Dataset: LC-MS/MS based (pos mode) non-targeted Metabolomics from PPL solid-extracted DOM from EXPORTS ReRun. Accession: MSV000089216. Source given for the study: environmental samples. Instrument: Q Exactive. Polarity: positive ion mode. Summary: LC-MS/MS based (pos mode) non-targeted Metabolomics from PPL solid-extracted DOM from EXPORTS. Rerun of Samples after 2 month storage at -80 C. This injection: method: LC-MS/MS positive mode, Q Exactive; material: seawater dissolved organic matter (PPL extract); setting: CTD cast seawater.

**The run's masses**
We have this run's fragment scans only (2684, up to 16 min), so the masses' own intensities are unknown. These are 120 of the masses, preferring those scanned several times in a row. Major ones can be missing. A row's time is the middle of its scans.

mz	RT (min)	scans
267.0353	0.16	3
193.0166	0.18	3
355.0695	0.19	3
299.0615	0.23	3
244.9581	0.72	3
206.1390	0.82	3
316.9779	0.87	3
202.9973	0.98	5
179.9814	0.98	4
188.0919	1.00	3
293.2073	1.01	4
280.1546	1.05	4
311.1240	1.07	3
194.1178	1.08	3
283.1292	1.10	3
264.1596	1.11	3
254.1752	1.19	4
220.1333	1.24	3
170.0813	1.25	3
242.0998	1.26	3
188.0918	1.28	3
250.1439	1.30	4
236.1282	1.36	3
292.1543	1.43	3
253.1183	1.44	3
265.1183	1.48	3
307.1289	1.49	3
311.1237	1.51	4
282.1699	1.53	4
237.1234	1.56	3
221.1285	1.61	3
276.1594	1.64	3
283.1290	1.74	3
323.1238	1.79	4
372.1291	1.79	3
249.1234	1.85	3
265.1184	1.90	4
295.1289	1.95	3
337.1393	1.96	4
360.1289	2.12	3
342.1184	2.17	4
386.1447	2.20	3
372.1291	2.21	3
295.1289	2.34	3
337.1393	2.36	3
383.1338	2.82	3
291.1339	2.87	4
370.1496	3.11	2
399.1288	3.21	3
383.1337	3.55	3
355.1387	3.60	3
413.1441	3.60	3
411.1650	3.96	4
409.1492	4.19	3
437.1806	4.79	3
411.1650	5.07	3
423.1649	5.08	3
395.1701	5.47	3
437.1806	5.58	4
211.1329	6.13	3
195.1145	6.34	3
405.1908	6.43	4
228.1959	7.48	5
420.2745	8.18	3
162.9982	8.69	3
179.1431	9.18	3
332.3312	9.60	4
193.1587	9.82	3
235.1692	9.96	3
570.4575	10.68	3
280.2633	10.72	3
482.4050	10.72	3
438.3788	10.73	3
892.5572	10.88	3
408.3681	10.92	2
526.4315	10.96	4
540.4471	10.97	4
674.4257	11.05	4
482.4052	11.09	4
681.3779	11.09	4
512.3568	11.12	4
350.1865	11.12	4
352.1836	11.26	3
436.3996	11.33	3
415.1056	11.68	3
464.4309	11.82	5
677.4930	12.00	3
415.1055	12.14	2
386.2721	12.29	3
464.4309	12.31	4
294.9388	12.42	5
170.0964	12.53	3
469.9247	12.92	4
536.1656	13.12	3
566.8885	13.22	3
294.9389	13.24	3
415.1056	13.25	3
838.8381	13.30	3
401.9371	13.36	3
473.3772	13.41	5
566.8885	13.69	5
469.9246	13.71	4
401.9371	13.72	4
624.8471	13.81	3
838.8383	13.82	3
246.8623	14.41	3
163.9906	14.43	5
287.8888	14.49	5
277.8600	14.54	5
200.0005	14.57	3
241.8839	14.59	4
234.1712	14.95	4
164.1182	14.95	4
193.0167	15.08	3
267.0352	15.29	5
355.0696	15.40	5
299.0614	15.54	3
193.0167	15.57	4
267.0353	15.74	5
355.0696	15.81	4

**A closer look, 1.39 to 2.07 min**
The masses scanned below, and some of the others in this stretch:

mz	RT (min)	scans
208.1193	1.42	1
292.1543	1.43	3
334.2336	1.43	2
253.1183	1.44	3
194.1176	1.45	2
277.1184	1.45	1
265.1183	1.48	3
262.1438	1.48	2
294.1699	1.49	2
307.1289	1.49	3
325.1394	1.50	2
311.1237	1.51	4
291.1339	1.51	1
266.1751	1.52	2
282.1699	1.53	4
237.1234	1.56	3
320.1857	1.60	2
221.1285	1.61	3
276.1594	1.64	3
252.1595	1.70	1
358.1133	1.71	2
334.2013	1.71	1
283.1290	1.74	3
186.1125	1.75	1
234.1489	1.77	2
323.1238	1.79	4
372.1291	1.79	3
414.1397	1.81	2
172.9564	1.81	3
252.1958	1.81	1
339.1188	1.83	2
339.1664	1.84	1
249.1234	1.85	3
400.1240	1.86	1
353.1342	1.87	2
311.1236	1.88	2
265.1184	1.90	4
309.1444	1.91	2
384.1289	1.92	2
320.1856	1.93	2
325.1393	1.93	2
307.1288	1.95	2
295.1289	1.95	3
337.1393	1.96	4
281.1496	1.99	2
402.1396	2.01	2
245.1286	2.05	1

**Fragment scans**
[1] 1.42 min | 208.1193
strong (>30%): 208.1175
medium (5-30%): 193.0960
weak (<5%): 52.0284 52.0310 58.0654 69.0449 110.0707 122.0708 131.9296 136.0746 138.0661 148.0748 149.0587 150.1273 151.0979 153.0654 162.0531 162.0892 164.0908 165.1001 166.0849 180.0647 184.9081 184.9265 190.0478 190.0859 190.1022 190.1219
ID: By mass alone: 151.0979 C7H11N4+, 138.0661 C6H8N3O+, 69.0449 C3H5N2+, 58.0654 C3H8N+. Tentative formulas, best first: C9H14N5O+, score 0.10. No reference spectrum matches.

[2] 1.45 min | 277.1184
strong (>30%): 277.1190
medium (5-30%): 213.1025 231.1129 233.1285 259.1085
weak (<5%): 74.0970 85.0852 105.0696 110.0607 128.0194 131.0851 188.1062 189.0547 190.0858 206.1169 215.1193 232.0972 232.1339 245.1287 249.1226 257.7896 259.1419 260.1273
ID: Ion formula C14H17N2O4+; adduct and structure open.
Assigned peaks:
  74.0970 C4H12N+
  105.0696 C8H9+ (C6H8N2O4 lost)
  110.0607 C6H8NO+ (C8H9NO3 lost)
  131.0851 C10H11+ (C4H6N2O4 lost)
  189.0547 C11H9O3+ (C3H8N2O lost)
  190.0858 C11H12NO2+ (C3H5NO2 lost)
  213.1025 C13H13N2O+ (CH2O2 + H2O lost)
  215.1193 C13H15N2O+ (CH2O3 lost)
  231.1129 C13H15N2O2+ (CH2O2 lost)
  232.0972 C13H14NO3+ (CH3NO lost)
  233.1285 C13H17N2O2+ (CO2 lost)
  259.1085 C14H15N2O3+ (H2O lost)
  277.1190 C14H17N2O4+ (precursor)

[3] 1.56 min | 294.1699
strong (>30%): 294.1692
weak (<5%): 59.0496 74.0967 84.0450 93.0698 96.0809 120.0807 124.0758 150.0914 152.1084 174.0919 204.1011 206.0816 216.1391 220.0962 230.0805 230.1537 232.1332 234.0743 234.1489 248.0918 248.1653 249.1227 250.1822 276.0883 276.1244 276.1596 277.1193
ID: Ion formula C16H24NO4+; adduct and structure open.
Assigned peaks:
  59.0496 C3H7O+
  74.0967 C4H12N+
  84.0450 C4H6NO+
  93.0698 C7H9+
  96.0809 C6H10N+ (C10H14O4 lost)
  120.0807 C8H10N+ (C8H14O4 lost)
  124.0758 C7H10NO+ (C9H14O3 lost)
  150.0914 C9H12NO+ (C7H12O3 lost)
  174.0919 C11H12NO+ (C5H12O3 lost)
  206.0816 C11H12NO3+ (C5H12O lost)
  216.1391 C14H18NO+ (C2H6O3 lost)
  230.1537 C15H20NO+ (CH2O2 + H2O lost)
  232.1332 C14H18NO2+ (C2H6O2 lost)
  234.1489 C14H20NO2+ (C2H4O2 lost)
  248.1653 C15H22NO2+ (CH2O2 lost)
  276.1596 C16H22NO3+ (H2O lost)
  294.1692 C16H24NO4+ (precursor)

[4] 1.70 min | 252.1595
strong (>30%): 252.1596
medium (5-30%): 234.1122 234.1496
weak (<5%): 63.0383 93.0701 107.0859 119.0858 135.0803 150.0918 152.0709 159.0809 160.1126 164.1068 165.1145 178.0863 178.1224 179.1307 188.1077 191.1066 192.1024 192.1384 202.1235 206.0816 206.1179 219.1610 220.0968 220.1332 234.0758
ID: Ion formula C14H22NO3+; adduct and structure open.
Assigned peaks:
  93.0701 C7H9+ (C7H13NO3 lost)
  107.0859 C8H11+ (C6H11NO3 lost)
  119.0858 C9H11+ (C5H11NO3 lost)
  135.0803 C9H11O+ (C5H11NO2 lost)
  150.0918 C9H12NO+ (C5H10O2 lost)
  152.0709 C8H10NO2+ (C6H12O lost)
  159.0809 C11H11O+
  160.1126 C11H14N+ (C3H8O3 lost)
  164.1068 C10H14NO+ (C4H8O2 lost)
  165.1145 C10H15NO+•
  178.0863 C10H12NO2+ (C4H10O lost)
  178.1224 C11H16NO+ (C3H6O2 lost)
  179.1307 C11H17NO+•
  188.1077 C12H14NO+
  191.1066 C12H15O2+ (C2H7NO lost)
  192.1024 C11H14NO2+ (C3H8O lost)
  192.1384 C12H18NO+ (C2H4O2 lost)
  202.1235 C13H16NO+
  206.1179 C12H16NO2+ (C2H6O lost)
  220.1332 C13H18NO2+ (CH4O lost)
  234.1496 C14H20NO2+ (H2O lost)
  252.1596 C14H22NO3+ (precursor)

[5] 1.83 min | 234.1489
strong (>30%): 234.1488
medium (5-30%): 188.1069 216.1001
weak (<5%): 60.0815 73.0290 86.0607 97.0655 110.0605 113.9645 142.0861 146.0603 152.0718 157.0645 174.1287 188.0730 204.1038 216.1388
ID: Ion formula C14H20NO2+; adduct and structure open.
Assigned peaks:
  60.0815 C3H10N+ (C11H10O2 lost)
  73.0290 C3H5O2+ (C11H15N lost)
  86.0607 C4H8NO+ (C10H12O lost)
  97.0655 C6H9O+ (C8H11NO lost)
  110.0605 C6H8NO+ (C8H12O lost)
  142.0861 C7H12NO2+ (C7H8 lost)
  146.0603 C9H8NO+ (C5H12O lost)
  152.0718 C8H10NO2+ (C6H10 lost)
  157.0645 C11H9O+
  174.1287 C12H16N+ (C2H4O2 lost)
  188.1069 C12H14NO+ (C2H6O lost)
  216.1388 C14H18NO+ (H2O lost)
  234.1488 C14H20NO2+ (precursor)

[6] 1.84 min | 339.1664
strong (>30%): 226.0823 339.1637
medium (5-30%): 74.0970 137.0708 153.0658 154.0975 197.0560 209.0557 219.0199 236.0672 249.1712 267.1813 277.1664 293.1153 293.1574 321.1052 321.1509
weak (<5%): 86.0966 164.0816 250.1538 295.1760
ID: Tentative formulas, best first: C15H23N4O5+, score 0.64. If right, neutral C15H22N4O5, [M+H]+. Under C15H23N4O5+: fragment formulas: 277.1664 C14H21N4O2+, 267.1813 C13H23N4O2+, 249.1712 C13H21N4O+, 236.0672 C10H10N3O4+, 226.0823 C9H12N3O4+, 209.0557 C9H9N2O4+, 197.0560 C8H9N2O4+, 164.0816 C8H10N3O+, 154.0975 C7H12N3O+, 153.0658 C7H9N2O2+, 137.0708 C7H9N2O+, 86.0966 C5H12N+, 74.0970 C4H12N+. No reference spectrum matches.

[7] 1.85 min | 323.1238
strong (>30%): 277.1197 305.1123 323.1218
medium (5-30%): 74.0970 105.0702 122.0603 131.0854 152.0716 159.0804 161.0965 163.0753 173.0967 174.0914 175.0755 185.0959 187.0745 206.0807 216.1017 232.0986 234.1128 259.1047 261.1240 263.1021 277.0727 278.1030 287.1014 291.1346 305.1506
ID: Neutral losses: CH3NO to 278.1030, CH2O2 to 277.1197. By mass alone: 174.0914 C11H12NO+, 159.0804 C11H11O+, 131.0854 C10H11+, 122.0603 C7H8NO+, 105.0702 C8H9+, 74.0970 C4H12N+. No formula scored well. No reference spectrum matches.

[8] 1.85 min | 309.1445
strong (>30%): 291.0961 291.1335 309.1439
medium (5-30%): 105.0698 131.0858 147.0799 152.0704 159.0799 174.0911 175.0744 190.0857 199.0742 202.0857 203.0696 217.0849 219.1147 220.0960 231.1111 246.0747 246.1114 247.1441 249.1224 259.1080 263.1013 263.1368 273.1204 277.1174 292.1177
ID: Best ion formula, uncertain: C15H21N2O5+.

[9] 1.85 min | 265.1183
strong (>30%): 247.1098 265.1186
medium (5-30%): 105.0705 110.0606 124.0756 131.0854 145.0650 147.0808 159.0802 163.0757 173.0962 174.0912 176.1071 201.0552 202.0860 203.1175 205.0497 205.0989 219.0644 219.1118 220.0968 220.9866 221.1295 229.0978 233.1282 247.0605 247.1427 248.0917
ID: Ion formula C13H17N2O4+; adduct and structure open.
Assigned peaks:
  105.0705 C8H9+ (C5H8N2O4 lost)
  110.0606 C6H8NO+ (C7H9NO3 lost)
  124.0756 C7H10NO+ (C6H7NO3 lost)
  131.0854 C10H11+ (C3H6N2O4 lost)
  145.0650 C10H9O+ (C3H8N2O3 lost)
  147.0808 C10H11O+ (C3H6N2O3 lost)
  159.0802 C11H11O+ (C2H6N2O3 lost)
  163.0757 C10H11O2+ (C3H6N2O2 lost)
  173.0962 C12H13O+ (CH4N2O3 lost)
  174.0912 C11H12NO+ (C2H5NO3 lost)
  176.1071 C11H14NO+ (C2H3NO3 lost)
  201.0552 C12H9O3+
  202.0860 C12H12NO2+ (CH5NO2 lost)
  203.1175 C12H15N2O+ (CH2O3 lost)
  205.0497 C11H9O4+ (C2H8N2 lost)
  220.0968 C12H14NO3+ (CH3NO lost)
  221.1295 C12H17N2O2+ (CO2 lost)
  229.0978 C13H13N2O2+ (2 H2O lost)
  248.0917 C13H14NO4+ (NH3 lost)
  265.1186 C13H17N2O4+ (precursor)

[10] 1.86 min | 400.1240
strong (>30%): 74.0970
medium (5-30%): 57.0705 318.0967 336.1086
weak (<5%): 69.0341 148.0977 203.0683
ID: By mass alone: 74.0970 C4H12N+, 57.0705 C4H9+. Tentative formulas, best first: C14H24N3NaO7P+, score 0.14. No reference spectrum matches.

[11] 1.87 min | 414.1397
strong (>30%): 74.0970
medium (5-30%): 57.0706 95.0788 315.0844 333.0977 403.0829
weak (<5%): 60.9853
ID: By mass alone: 74.0970 C4H12N+. Tentative formulas, best first: C18H24NO10+, score 0.42. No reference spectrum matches.

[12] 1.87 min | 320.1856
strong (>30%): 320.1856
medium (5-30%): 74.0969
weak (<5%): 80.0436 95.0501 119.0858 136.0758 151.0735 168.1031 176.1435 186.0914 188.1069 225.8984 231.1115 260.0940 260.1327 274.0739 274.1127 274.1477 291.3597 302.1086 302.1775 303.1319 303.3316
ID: Best ion formula, uncertain: C18H26NO4+.

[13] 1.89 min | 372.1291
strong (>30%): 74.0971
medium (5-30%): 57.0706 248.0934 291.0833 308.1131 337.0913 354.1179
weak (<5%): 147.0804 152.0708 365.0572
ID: C16H22NO9+; most likely C16H21NO9 as [M+H]+. No structure assigned. A better scan would help confirm this.
Assigned peaks:
  57.0706 C4H9+
  74.0971 C4H12N+
  147.0804 C10H11O+
  152.0708 C8H10NO2+
  308.1131 C15H18NO6+ (CH2O2 + H2O lost)

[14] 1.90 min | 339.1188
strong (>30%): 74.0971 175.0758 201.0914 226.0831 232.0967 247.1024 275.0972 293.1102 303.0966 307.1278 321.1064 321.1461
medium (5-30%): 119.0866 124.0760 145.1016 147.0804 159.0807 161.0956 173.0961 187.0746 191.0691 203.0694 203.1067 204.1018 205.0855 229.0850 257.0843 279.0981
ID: C15H19N2O7+; most likely C15H18N2O7 as [M+H]+. No structure assigned. A better scan would help confirm this.
Assigned peaks:
  74.0971 C4H12N+
  119.0866 C9H11+
  124.0760 C7H10NO+
  145.1016 C11H13+ (C4H6N2O7 lost)
  147.0804 C10H11O+ (C5H8N2O6 lost)
  159.0807 C11H11O+ (C4H8N2O6 lost)
  161.0956 C11H13O+ (C4H6N2O6 lost)
  173.0961 C12H13O+ (C3H6N2O6 lost)
  175.0758 C11H11O2+ (C4H8N2O5 lost)
  201.0914 C13H13O2+ (C2H6N2O5 lost)
  203.1067 C13H15O2+ (C2H4N2O5 lost)
  204.1018 C12H14NO2+ (C3H5NO5 lost)
  205.0855 C12H13O3+ (C3H6N2O4 lost)
  232.0967 C13H14NO3+ (C2H5NO4 lost)
  279.0981 C13H15N2O5+ (C2H4O2 lost)
Possible structures for C15H18N2O7 [M+H]+ (probability):
  0.10 COc1cc(N2C(=O)NC(CCC(=O)O)C2=O)cc(OC)c1OC
  0.90 other

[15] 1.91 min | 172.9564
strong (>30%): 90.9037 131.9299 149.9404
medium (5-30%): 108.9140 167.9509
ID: Likely inorganic or metal-containing ion.

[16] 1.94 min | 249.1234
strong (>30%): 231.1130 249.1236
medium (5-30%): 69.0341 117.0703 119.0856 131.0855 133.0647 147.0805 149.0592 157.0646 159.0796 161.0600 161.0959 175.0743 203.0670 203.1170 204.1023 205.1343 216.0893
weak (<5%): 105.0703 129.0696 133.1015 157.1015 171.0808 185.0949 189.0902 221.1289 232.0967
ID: Ion formula C13H17N2O3+; adduct and structure open. A better scan would help confirm this.
Assigned peaks:
  69.0341 C4H5O+ (C9H12N2O2 lost)
  105.0703 C8H9+ (C5H8N2O3 lost)
  117.0703 C9H9+ (C4H8N2O3 lost)
  119.0856 C9H11+ (C4H6N2O3 lost)
  129.0696 C10H9+ (C3H8N2O3 lost)
  131.0855 C10H11+ (C3H6N2O3 lost)
  133.0647 C9H9O+ (C4H8N2O2 lost)
  133.1015 C10H13+ (C3H4N2O3 lost)
  147.0805 C10H11O+ (C3H6N2O2 lost)
  149.0592 C9H9O2+ (C4H8N2O lost)
  157.0646 C11H9O+ (C2H8N2O2 lost)
  157.1015 C12H13+ (CH4N2O3 lost)
  161.0600 C10H9O2+ (C3H8N2O lost)
  161.0959 C11H13O+ (C2H4N2O2 lost)
  171.0808 C12H11O+ (CH6N2O2 lost)
  204.1023 C12H14NO2+ (CH3NO lost)
  205.1343 C12H17N2O+ (CO2 lost)
  216.0893 C12H12N2O2+•
  221.1289 C12H17N2O2+ (CO lost)
  231.1130 C13H15N2O2+ (H2O lost)
  232.0967 C13H14NO3+ (NH3 lost)
  249.1236 C13H17N2O3+ (precursor)

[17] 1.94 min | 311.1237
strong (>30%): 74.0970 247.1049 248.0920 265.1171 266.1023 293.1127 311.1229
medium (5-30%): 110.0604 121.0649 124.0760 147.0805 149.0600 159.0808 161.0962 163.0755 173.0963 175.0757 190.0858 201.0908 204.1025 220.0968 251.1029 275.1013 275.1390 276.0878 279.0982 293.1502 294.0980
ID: C14H19N2O6+; most likely C14H18N2O6 as [M+H]+. No structure assigned.
Assigned peaks:
  74.0970 C4H12N+
  110.0604 C6H8NO+
  121.0649 C8H9O+ (C6H10N2O5 lost)
  124.0760 C7H10NO+ (C7H9NO5 lost)
  147.0805 C10H11O+ (C4H8N2O5 lost)
  149.0600 C9H9O2+ (C5H10N2O4 lost)
  159.0808 C11H11O+ (C3H8N2O5 lost)
  161.0962 C11H13O+ (C3H6N2O5 lost)
  163.0755 C10H11O2+ (C4H8N2O4 lost)
  173.0963 C12H13O+ (C2H6N2O5 lost)
  175.0757 C11H11O2+ (C3H8N2O4 lost)
  190.0858 C11H12NO2+ (C3H7NO4 lost)
  201.0908 C13H13O2+ (CH6N2O4 lost)
  204.1025 C12H14NO2+ (C2H5NO4 lost)
  220.0968 C12H14NO3+ (C2H5NO3 lost)
  248.0920 C13H14NO4+ (CH5NO2 lost)
  251.1029 C12H15N2O4+ (C2H4O2 lost)
  266.1023 C13H16NO5+ (CH3NO lost)
  276.0878 C14H14NO5+ (H2O + NH3 lost)
  279.0982 C13H15N2O5+ (CH4O lost)
  294.0980 C14H16NO6+ (NH3 lost)
  311.1229 C14H19N2O6+ (precursor)
Possible structures for C14H18N2O6 [M+H]+ (probability):
  0.33 NC(=O)CCC(NC(Cc1ccc(O)cc1)C(=O)O)C(=O)O
  0.05 Glutamyltyrosine, NC(CCC(=O)NC(Cc1ccc(O)cc1)C(=O)O)C(=O)O
  0.04 NC(Cc1ccc(O)cc1C(=O)C(N)CCC(=O)O)C(=O)O
  0.58 other

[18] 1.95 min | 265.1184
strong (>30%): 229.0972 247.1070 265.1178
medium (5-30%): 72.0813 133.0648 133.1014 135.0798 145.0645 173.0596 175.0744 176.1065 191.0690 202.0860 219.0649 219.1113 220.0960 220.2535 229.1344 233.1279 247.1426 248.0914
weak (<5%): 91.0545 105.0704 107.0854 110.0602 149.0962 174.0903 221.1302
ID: Ion formula C13H17N2O4+; adduct and structure open. A better scan would help confirm this.

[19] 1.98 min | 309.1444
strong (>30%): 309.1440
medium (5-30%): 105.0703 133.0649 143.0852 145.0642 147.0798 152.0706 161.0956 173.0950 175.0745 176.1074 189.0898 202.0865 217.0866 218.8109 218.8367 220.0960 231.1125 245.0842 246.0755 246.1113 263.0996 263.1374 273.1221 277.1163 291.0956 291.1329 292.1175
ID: Ion formula C15H21N2O5+; adduct and structure open. A better scan would help confirm this.

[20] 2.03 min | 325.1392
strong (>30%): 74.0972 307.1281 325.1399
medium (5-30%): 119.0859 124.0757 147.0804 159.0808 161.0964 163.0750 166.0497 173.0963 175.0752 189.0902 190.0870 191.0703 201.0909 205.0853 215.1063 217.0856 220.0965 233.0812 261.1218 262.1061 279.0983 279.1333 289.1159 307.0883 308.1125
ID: Ion formula C15H21N2O6+; adduct and structure open.
Assigned peaks:
  74.0972 C4H12N+
  119.0859 C9H11+
  124.0757 C7H10NO+
  147.0804 C10H11O+ (C5H10N2O5 lost)
  159.0808 C11H11O+ (C4H10N2O5 lost)
  161.0964 C11H13O+ (C4H8N2O5 lost)
  163.0750 C10H11O2+ (C5H10N2O4 lost)
  166.0497 C8H8NO3+ (C7H13NO3 lost)
  173.0963 C12H13O+ (C3H8N2O5 lost)
  175.0752 C11H11O2+ (C4H10N2O4 lost)
  190.0870 C11H12NO2+ (C4H9NO4 lost)
  191.0703 C11H11O3+ (C4H10N2O3 lost)
  201.0909 C13H13O2+ (C2H8N2O4 lost)
  215.1063 C14H15O2+ (CH6N2O4 lost)
  217.0856 C13H13O3+ (C2H8N2O3 lost)
  220.0965 C12H14NO3+ (C3H7NO3 lost)
  233.0812 C13H13O4+ (C2H8N2O2 lost)
  279.0983 C13H15N2O5+ (C2H6O lost)
  325.1399 C15H21N2O6+ (precursor)

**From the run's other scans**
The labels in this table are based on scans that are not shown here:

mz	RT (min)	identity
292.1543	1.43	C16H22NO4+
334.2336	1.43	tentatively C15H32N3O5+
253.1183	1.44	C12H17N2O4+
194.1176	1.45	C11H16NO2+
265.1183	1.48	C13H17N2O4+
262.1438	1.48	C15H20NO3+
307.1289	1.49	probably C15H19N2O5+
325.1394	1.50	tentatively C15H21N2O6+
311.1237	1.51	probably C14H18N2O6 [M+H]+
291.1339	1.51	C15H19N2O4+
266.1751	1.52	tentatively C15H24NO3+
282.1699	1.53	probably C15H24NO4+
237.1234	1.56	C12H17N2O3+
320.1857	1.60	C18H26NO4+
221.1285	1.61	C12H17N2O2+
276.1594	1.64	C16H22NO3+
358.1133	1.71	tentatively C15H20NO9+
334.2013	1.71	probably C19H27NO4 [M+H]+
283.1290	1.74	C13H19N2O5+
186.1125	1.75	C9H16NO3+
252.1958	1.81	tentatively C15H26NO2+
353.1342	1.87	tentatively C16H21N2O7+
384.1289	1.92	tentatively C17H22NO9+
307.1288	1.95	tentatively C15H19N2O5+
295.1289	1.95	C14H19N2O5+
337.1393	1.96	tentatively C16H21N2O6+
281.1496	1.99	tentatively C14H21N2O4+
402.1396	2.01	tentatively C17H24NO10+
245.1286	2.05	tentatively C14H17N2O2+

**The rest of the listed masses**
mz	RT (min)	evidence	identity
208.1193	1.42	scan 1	unknown
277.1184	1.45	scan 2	C14H17N2O4+
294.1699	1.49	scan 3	C16H24NO4+
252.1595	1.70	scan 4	C14H22NO3+
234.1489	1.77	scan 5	C14H20NO2+
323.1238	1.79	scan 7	unknown
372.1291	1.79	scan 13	probably C16H21NO9 [M+H]+
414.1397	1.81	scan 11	unknown
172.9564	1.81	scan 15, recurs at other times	probably an inorganic or metal-containing ion (perhaps background, or a peak's tail)
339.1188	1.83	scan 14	probably C15H18N2O7 [M+H]+
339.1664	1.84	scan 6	unknown
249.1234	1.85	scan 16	probably C13H17N2O3+
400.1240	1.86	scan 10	unknown
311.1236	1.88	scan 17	probably C14H18N2O6 [M+H]+
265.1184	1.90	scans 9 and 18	C13H17N2O4+
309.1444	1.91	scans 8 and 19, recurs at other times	tentatively C15H21N2O5+ (perhaps background, or a peak's tail)
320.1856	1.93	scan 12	tentatively C18H26NO4+
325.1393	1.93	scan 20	C15H21N2O6+